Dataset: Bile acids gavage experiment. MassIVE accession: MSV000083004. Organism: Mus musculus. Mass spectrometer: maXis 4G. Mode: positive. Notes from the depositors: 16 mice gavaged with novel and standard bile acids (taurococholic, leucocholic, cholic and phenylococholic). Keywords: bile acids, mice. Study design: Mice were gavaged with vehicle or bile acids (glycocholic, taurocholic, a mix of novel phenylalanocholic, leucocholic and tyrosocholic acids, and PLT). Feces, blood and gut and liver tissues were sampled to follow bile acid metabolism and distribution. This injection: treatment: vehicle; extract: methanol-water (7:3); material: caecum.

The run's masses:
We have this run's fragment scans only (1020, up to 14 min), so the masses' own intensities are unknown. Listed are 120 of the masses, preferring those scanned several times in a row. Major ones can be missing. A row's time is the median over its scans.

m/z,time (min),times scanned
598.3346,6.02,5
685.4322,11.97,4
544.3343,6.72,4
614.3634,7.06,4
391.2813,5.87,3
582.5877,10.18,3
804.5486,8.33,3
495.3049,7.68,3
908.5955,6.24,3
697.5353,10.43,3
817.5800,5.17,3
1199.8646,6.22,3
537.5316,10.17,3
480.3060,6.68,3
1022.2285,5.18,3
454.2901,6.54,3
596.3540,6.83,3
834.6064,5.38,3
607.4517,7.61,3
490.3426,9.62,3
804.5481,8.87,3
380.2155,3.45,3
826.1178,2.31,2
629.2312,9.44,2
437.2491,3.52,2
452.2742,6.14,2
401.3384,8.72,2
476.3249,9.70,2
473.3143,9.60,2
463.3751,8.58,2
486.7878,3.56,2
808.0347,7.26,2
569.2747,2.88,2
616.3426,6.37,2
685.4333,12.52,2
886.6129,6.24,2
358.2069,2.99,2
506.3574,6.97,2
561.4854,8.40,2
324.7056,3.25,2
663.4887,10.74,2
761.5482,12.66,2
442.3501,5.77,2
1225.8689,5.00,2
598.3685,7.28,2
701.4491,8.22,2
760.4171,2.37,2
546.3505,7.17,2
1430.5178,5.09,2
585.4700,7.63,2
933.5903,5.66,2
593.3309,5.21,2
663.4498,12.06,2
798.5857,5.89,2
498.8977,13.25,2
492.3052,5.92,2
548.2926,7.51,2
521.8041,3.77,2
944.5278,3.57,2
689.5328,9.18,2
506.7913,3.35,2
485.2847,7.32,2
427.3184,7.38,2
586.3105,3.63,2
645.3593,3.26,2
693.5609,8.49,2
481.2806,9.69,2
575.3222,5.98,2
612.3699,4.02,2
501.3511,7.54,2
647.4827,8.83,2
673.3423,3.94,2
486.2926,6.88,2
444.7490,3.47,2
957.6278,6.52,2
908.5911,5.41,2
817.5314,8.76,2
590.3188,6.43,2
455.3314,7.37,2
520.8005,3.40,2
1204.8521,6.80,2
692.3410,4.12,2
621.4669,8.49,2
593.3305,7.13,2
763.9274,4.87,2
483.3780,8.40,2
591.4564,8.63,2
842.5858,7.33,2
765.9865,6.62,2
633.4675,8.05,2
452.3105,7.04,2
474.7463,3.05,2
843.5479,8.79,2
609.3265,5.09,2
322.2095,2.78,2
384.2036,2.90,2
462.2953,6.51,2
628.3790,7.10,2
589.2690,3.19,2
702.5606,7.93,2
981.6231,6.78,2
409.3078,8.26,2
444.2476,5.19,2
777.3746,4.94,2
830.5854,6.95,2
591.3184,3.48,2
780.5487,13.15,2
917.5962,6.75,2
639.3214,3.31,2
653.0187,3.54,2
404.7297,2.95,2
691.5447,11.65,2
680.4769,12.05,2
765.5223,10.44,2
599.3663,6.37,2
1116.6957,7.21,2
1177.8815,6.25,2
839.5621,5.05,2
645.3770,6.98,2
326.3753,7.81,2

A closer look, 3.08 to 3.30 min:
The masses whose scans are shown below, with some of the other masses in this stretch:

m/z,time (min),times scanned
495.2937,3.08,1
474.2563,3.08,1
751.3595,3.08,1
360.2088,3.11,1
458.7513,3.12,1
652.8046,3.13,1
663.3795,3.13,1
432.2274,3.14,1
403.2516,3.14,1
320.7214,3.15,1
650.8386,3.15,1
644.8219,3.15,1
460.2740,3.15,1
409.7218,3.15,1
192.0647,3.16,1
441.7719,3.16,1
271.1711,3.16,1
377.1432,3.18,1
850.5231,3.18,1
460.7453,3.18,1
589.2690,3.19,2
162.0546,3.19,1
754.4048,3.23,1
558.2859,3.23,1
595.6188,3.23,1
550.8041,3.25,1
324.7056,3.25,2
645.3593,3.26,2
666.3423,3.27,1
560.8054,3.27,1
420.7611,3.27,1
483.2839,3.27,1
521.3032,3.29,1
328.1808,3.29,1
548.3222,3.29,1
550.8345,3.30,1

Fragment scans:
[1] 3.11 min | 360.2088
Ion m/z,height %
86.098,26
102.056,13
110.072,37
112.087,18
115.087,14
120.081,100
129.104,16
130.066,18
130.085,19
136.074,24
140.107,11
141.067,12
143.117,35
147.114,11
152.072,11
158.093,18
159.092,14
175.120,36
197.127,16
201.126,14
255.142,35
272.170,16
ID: Ion formula probably C16H30N3O6+. A better scan would help confirm this. Estimated probability 0.69.
Annotated peaks: 159.092 = C10H11N2+ | 158.093 = C6H12N3O2+ | 147.114 = C6H15N2O2+ | 141.067 = C6H9N2O2+ | 140.107 = C8H14NO+ | 130.066 = C9H8N+ | 120.081 = C8H10N+ | 115.087 = C5H11N2O+ | 112.087 = C5H10N3+ | 110.072 = C5H8N3+ | 102.056 = C4H8NO2+
Structure candidates for C16H29N3O6 [M+H]+, most likely first: Glu-Val-Leu, CC(C)CC(NC(=O)C(NC(=O)C(N)CCC(=O)O)C(C)C)C(=O)O: 0.07 | Glu-Leu-Val, CC(C)CC(NC(=O)C(N)CCC(=O)O)C(=O)NC(C(=O)O)C(C)C: 0.06 | none of these: 0.87

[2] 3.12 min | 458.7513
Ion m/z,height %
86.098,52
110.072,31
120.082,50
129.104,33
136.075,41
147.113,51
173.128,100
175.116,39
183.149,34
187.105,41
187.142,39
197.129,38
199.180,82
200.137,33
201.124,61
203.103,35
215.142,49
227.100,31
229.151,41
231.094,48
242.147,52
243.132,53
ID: Low-mass fragments fit 147.113 C6H15N2O2+, 120.082 C8H10N+. Commonly read as 120.082 (phenylalanine immonium), though other structures fit.

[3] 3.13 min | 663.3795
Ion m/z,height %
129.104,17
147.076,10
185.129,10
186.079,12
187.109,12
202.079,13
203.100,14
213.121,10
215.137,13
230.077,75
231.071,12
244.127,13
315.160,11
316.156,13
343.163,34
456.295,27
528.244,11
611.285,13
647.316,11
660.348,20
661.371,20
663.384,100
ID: Low-mass fragments fit 147.076 C5H11N2O3+.

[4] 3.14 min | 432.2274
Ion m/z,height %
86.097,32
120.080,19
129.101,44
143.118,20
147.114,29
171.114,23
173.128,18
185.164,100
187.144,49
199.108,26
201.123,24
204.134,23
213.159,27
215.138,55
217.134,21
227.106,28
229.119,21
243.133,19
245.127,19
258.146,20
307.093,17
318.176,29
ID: Low-mass fragments fit 86.097 C5H12N+. Commonly read as 86.097 (leucine or isoleucine immonium), though other structures fit.

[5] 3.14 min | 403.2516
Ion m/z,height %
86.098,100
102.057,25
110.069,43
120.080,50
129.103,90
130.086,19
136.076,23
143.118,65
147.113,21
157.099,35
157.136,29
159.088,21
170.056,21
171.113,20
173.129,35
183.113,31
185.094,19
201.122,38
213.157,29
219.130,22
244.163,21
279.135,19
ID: Ion formula probably C18H35N4O6+. A better scan would help confirm this.

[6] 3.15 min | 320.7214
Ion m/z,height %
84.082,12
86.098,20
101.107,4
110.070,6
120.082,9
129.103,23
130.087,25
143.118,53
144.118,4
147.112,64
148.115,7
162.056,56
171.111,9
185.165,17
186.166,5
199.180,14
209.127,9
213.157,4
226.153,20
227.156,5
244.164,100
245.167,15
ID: Low-mass fragments fit 120.082 C8H10N+, 84.082 C5H10N+.

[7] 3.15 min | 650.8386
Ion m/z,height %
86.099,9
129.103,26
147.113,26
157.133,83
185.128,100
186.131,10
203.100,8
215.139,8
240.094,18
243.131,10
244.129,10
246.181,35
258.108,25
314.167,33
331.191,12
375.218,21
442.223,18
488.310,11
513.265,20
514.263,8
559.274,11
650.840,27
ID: Low-mass fragments fit 147.113 C6H15N2O2+, 129.103 C6H13N2O+.

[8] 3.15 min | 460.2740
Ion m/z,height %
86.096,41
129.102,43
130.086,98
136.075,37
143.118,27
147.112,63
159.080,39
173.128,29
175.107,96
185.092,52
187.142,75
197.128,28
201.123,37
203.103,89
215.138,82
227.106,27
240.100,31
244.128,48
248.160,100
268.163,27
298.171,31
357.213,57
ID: Ion formula probably C20H38N5O7+. This ion alone may not settle the call. Estimated probability 0.75.
Annotated peaks: 357.213 = C16H29N4O5+ | 298.171 = C9H24N5O6+ | 268.163 = C8H22N5O5+ | 227.106 = C15H15O2+ | 203.103 = C8H15N2O4+ | 201.123 = C9H17N2O3+ | 197.128 = C8H15N5O+• | 185.092 = C8H13N2O3+ | 173.128 = C8H17N2O2+ | 159.080 = C11H11O+ | 147.112 = C6H15N2O2+ | 143.118 = C7H15N2O+ | 136.075 = C6H8N4+• | 130.086 = C6H12NO2+ | 129.102 = C6H13N2O+ | 86.096 = C5H12N+

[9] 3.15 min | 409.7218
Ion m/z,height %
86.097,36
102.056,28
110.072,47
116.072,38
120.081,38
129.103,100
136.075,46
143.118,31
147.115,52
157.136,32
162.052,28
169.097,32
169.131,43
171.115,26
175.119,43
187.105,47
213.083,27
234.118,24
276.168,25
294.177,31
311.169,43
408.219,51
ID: Low-mass fragments fit 129.103 C6H13N2O+, 120.081 C8H10N+, 116.072 C5H10NO2+, 86.097 C5H12N+. Commonly read as 120.081 (phenylalanine immonium), 86.097 (leucine or isoleucine immonium), though other structures fit.

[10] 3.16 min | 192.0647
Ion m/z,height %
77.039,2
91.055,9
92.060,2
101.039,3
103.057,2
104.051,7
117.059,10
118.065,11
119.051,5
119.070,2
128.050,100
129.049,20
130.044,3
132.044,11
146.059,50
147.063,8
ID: Composition C10H10NO3+; not identified further. This ion alone may not settle the call. Estimated probability 0.98.
Annotated peaks: 132.044 = C8H6NO+ (C2H4O2 lost) | 128.050 = C9H6N+ (CH2O2 + H2O lost) | 118.065 = C8H8N+ (C2H2O3 lost) | 117.059 = C8H7N+• | 91.055 = C7H7+

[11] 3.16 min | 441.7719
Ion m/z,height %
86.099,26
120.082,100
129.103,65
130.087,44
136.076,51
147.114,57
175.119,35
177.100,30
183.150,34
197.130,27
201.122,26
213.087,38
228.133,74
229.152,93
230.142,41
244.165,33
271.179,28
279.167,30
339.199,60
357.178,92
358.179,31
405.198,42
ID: Low-mass fragments fit 130.087 C6H12NO2+, 129.103 C6H13N2O+, 120.082 C8H10N+. Commonly read as 120.082 (phenylalanine immonium), though other structures fit.

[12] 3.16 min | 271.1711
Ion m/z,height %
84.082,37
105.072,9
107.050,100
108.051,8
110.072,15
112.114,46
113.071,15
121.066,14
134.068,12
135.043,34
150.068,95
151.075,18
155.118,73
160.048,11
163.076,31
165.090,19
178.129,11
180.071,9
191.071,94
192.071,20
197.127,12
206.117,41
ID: Low-mass fragments fit 107.050 C7H7O+, 84.082 C5H10N+. Commonly read as 84.082 (lysine or pipecolate immonium), though other structures fit.

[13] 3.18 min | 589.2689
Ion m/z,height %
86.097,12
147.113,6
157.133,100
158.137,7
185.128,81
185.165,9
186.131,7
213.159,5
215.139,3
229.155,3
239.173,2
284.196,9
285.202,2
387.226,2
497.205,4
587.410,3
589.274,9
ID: Low-mass fragments fit 147.113 C6H15N2O2+, 86.097 C5H12N+.

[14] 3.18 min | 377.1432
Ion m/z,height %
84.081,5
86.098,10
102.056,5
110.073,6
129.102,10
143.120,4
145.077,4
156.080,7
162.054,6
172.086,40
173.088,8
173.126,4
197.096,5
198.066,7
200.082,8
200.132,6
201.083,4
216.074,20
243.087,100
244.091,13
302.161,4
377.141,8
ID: [M+H]+ of C17H20N4O6, probably Riboflavin, Cc1cc2nc3c(=O)[nH]c(=O)nc-3n(CC(O)C(O)C(O)CO)c2cc1C. Estimated probability 0.89. Likely class: Pteridines and derivatives.
Annotated peaks: 243.087 = C11H15O6+ | 216.074 = C8H12N2O5+• | 200.082 = C11H10N3O+ | 198.066 = C11H8N3O+ | 197.096 = C14H13O+ | 145.077 = C9H9N2+ | 129.102 = C6H13N2O+ | 102.056 = C4H8NO2+ | 84.081 = C5H10N+
Structure candidates for C17H20N4O6 [M+H]+, most likely first: Riboflavin, Cc1cc2nc3c(=O)[nH]c(=O)nc-3n(CC(O)C(O)C(O)CO)c2cc1C: 0.89 | none of these: 0.11

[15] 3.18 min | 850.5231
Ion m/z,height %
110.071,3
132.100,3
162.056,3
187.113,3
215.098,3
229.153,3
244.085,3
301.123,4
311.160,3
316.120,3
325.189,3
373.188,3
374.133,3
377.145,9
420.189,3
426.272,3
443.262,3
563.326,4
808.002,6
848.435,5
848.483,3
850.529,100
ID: Low-mass fragments fit 110.071 C5H8N3+. Commonly read as 110.071 (histidine immonium), though other structures fit.

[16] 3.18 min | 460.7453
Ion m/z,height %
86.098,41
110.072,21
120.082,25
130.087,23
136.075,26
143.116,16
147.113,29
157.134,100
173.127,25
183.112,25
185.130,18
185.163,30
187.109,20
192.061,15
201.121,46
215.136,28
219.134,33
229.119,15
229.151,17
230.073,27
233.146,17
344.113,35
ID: Low-mass fragments fit 147.113 C6H15N2O2+.

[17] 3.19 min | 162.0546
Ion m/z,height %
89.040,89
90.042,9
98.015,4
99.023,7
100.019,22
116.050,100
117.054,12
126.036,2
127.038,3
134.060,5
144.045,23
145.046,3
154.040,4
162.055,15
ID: Composition C9H8NO2+; not identified further. A better scan would help confirm this. Estimated probability 0.94.
Annotated peaks: 162.055 = C9H8NO2+ (precursor) | 144.045 = C9H6NO+ (H2O lost) | 134.060 = C8H8NO+ (CO lost) | 116.050 = C8H6N+ (CH2O2 lost)

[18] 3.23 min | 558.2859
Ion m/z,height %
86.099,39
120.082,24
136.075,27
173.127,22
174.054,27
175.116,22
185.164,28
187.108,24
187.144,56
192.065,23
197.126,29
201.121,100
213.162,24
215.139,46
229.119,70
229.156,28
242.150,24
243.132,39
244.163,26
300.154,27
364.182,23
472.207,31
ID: Ion formula probably C26H41N5NaO7+. The call may need more than this one scan. Estimated probability 0.65.
Annotated peaks: 472.207 = C22H31N3NaO7+ (C4H10N2 lost) | 300.154 = C11H23N3NaO5+ | 244.163 = C9H23N3NaO3+ | 243.132 = C9H20N2NaO4+ | 242.150 = C11H20N3O3+ | 229.156 = C11H21N2O3+ | 229.119 = C10H17N2O4+ | 215.139 = C10H19N2O3+ | 201.121 = C7H18N2NaO3+ | 192.065 = C8H8N4O2+• | 187.144 = C9H19N2O2+ | 187.108 = C8H15N2O3+ | 174.054 = C8H9NNaO2+

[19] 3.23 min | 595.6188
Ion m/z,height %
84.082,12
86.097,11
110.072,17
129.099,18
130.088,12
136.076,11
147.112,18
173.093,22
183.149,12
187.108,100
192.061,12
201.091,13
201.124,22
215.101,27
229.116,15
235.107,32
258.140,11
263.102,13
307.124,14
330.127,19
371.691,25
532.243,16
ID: Low-mass fragments fit 147.112 C6H15N2O2+, 110.072 C5H8N3+, 86.097 C5H12N+. Commonly read as 110.072 (histidine immonium), though other structures fit.

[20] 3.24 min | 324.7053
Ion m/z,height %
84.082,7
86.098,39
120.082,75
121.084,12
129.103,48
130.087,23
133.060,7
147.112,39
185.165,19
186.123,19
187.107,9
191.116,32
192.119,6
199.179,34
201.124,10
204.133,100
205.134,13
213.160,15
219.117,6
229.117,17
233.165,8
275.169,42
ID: Low-mass fragments fit 120.082 C8H10N+. Commonly read as 120.082 (phenylalanine immonium), though other structures fit.

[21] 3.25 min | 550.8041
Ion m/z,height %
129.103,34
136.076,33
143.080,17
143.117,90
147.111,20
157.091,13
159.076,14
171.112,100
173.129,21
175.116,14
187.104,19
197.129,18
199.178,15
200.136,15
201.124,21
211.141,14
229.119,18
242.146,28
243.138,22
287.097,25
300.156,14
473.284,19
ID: Low-mass fragments fit 136.076 C8H10NO+, 129.103 C6H13N2O+. Commonly read as 136.076 (tyrosine immonium), though other structures fit.

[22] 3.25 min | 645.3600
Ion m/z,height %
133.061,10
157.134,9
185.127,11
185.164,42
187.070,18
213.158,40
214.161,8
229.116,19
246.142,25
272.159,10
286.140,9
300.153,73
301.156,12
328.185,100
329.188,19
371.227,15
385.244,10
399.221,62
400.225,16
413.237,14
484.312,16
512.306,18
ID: No confident match or formula.

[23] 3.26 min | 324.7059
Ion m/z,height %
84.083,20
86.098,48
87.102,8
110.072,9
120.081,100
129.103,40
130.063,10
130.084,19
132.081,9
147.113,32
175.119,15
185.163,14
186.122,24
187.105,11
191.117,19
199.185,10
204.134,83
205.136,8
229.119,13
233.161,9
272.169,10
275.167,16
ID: Low-mass fragments fit 120.081 C8H10N+. Commonly read as 120.081 (phenylalanine immonium), though other structures fit.

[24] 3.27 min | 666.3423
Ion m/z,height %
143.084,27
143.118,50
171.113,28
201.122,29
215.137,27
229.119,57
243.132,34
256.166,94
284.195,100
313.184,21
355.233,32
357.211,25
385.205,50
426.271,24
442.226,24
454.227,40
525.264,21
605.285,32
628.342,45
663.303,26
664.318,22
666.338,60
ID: Low-mass fragments fit 143.118 C7H15N2O+.

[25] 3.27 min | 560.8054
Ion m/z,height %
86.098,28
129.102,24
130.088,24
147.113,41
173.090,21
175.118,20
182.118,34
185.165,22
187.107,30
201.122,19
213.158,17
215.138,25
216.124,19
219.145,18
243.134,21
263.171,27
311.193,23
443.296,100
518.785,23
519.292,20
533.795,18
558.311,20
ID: Low-mass fragments fit 147.113 C6H15N2O2+.

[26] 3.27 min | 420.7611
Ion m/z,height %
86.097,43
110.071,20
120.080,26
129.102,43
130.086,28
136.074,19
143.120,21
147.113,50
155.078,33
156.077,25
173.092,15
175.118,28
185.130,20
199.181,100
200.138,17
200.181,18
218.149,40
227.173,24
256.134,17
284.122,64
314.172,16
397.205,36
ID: Low-mass fragments fit 173.092 C7H13N2O3+, 156.077 C6H10N3O2+, 147.113 C6H15N2O2+, 86.097 C5H12N+. Commonly read as 86.097 (leucine or isoleucine immonium), though other structures fit.

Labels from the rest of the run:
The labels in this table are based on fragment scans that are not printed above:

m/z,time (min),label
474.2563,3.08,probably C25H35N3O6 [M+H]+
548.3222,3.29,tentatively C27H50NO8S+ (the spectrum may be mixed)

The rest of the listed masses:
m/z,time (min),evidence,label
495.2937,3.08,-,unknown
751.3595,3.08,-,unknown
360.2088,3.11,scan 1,tentatively C16H30N3O6+
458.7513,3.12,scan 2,unknown
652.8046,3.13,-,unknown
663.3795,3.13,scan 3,unknown
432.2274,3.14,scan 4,unknown
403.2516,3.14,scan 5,tentatively C18H35N4O6+
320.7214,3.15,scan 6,unknown
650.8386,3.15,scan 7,unknown
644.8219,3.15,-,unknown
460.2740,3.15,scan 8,tentatively C20H38N5O7+
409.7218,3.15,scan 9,unknown
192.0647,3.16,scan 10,probably C10H10NO3+
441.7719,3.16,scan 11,unknown
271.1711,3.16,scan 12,unknown
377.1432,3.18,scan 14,"likely Riboflavin, C17H20N4O6 [M+H]+"
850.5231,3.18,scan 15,unknown
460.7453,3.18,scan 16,unknown
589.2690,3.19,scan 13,unknown
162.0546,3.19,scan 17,probably C9H8NO2+
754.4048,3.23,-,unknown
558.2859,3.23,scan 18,tentatively C26H41N5NaO7+
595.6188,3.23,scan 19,unknown
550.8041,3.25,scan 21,unknown
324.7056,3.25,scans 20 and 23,unknown
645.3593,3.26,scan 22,unknown
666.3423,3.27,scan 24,unknown
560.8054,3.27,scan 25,unknown
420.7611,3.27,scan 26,unknown
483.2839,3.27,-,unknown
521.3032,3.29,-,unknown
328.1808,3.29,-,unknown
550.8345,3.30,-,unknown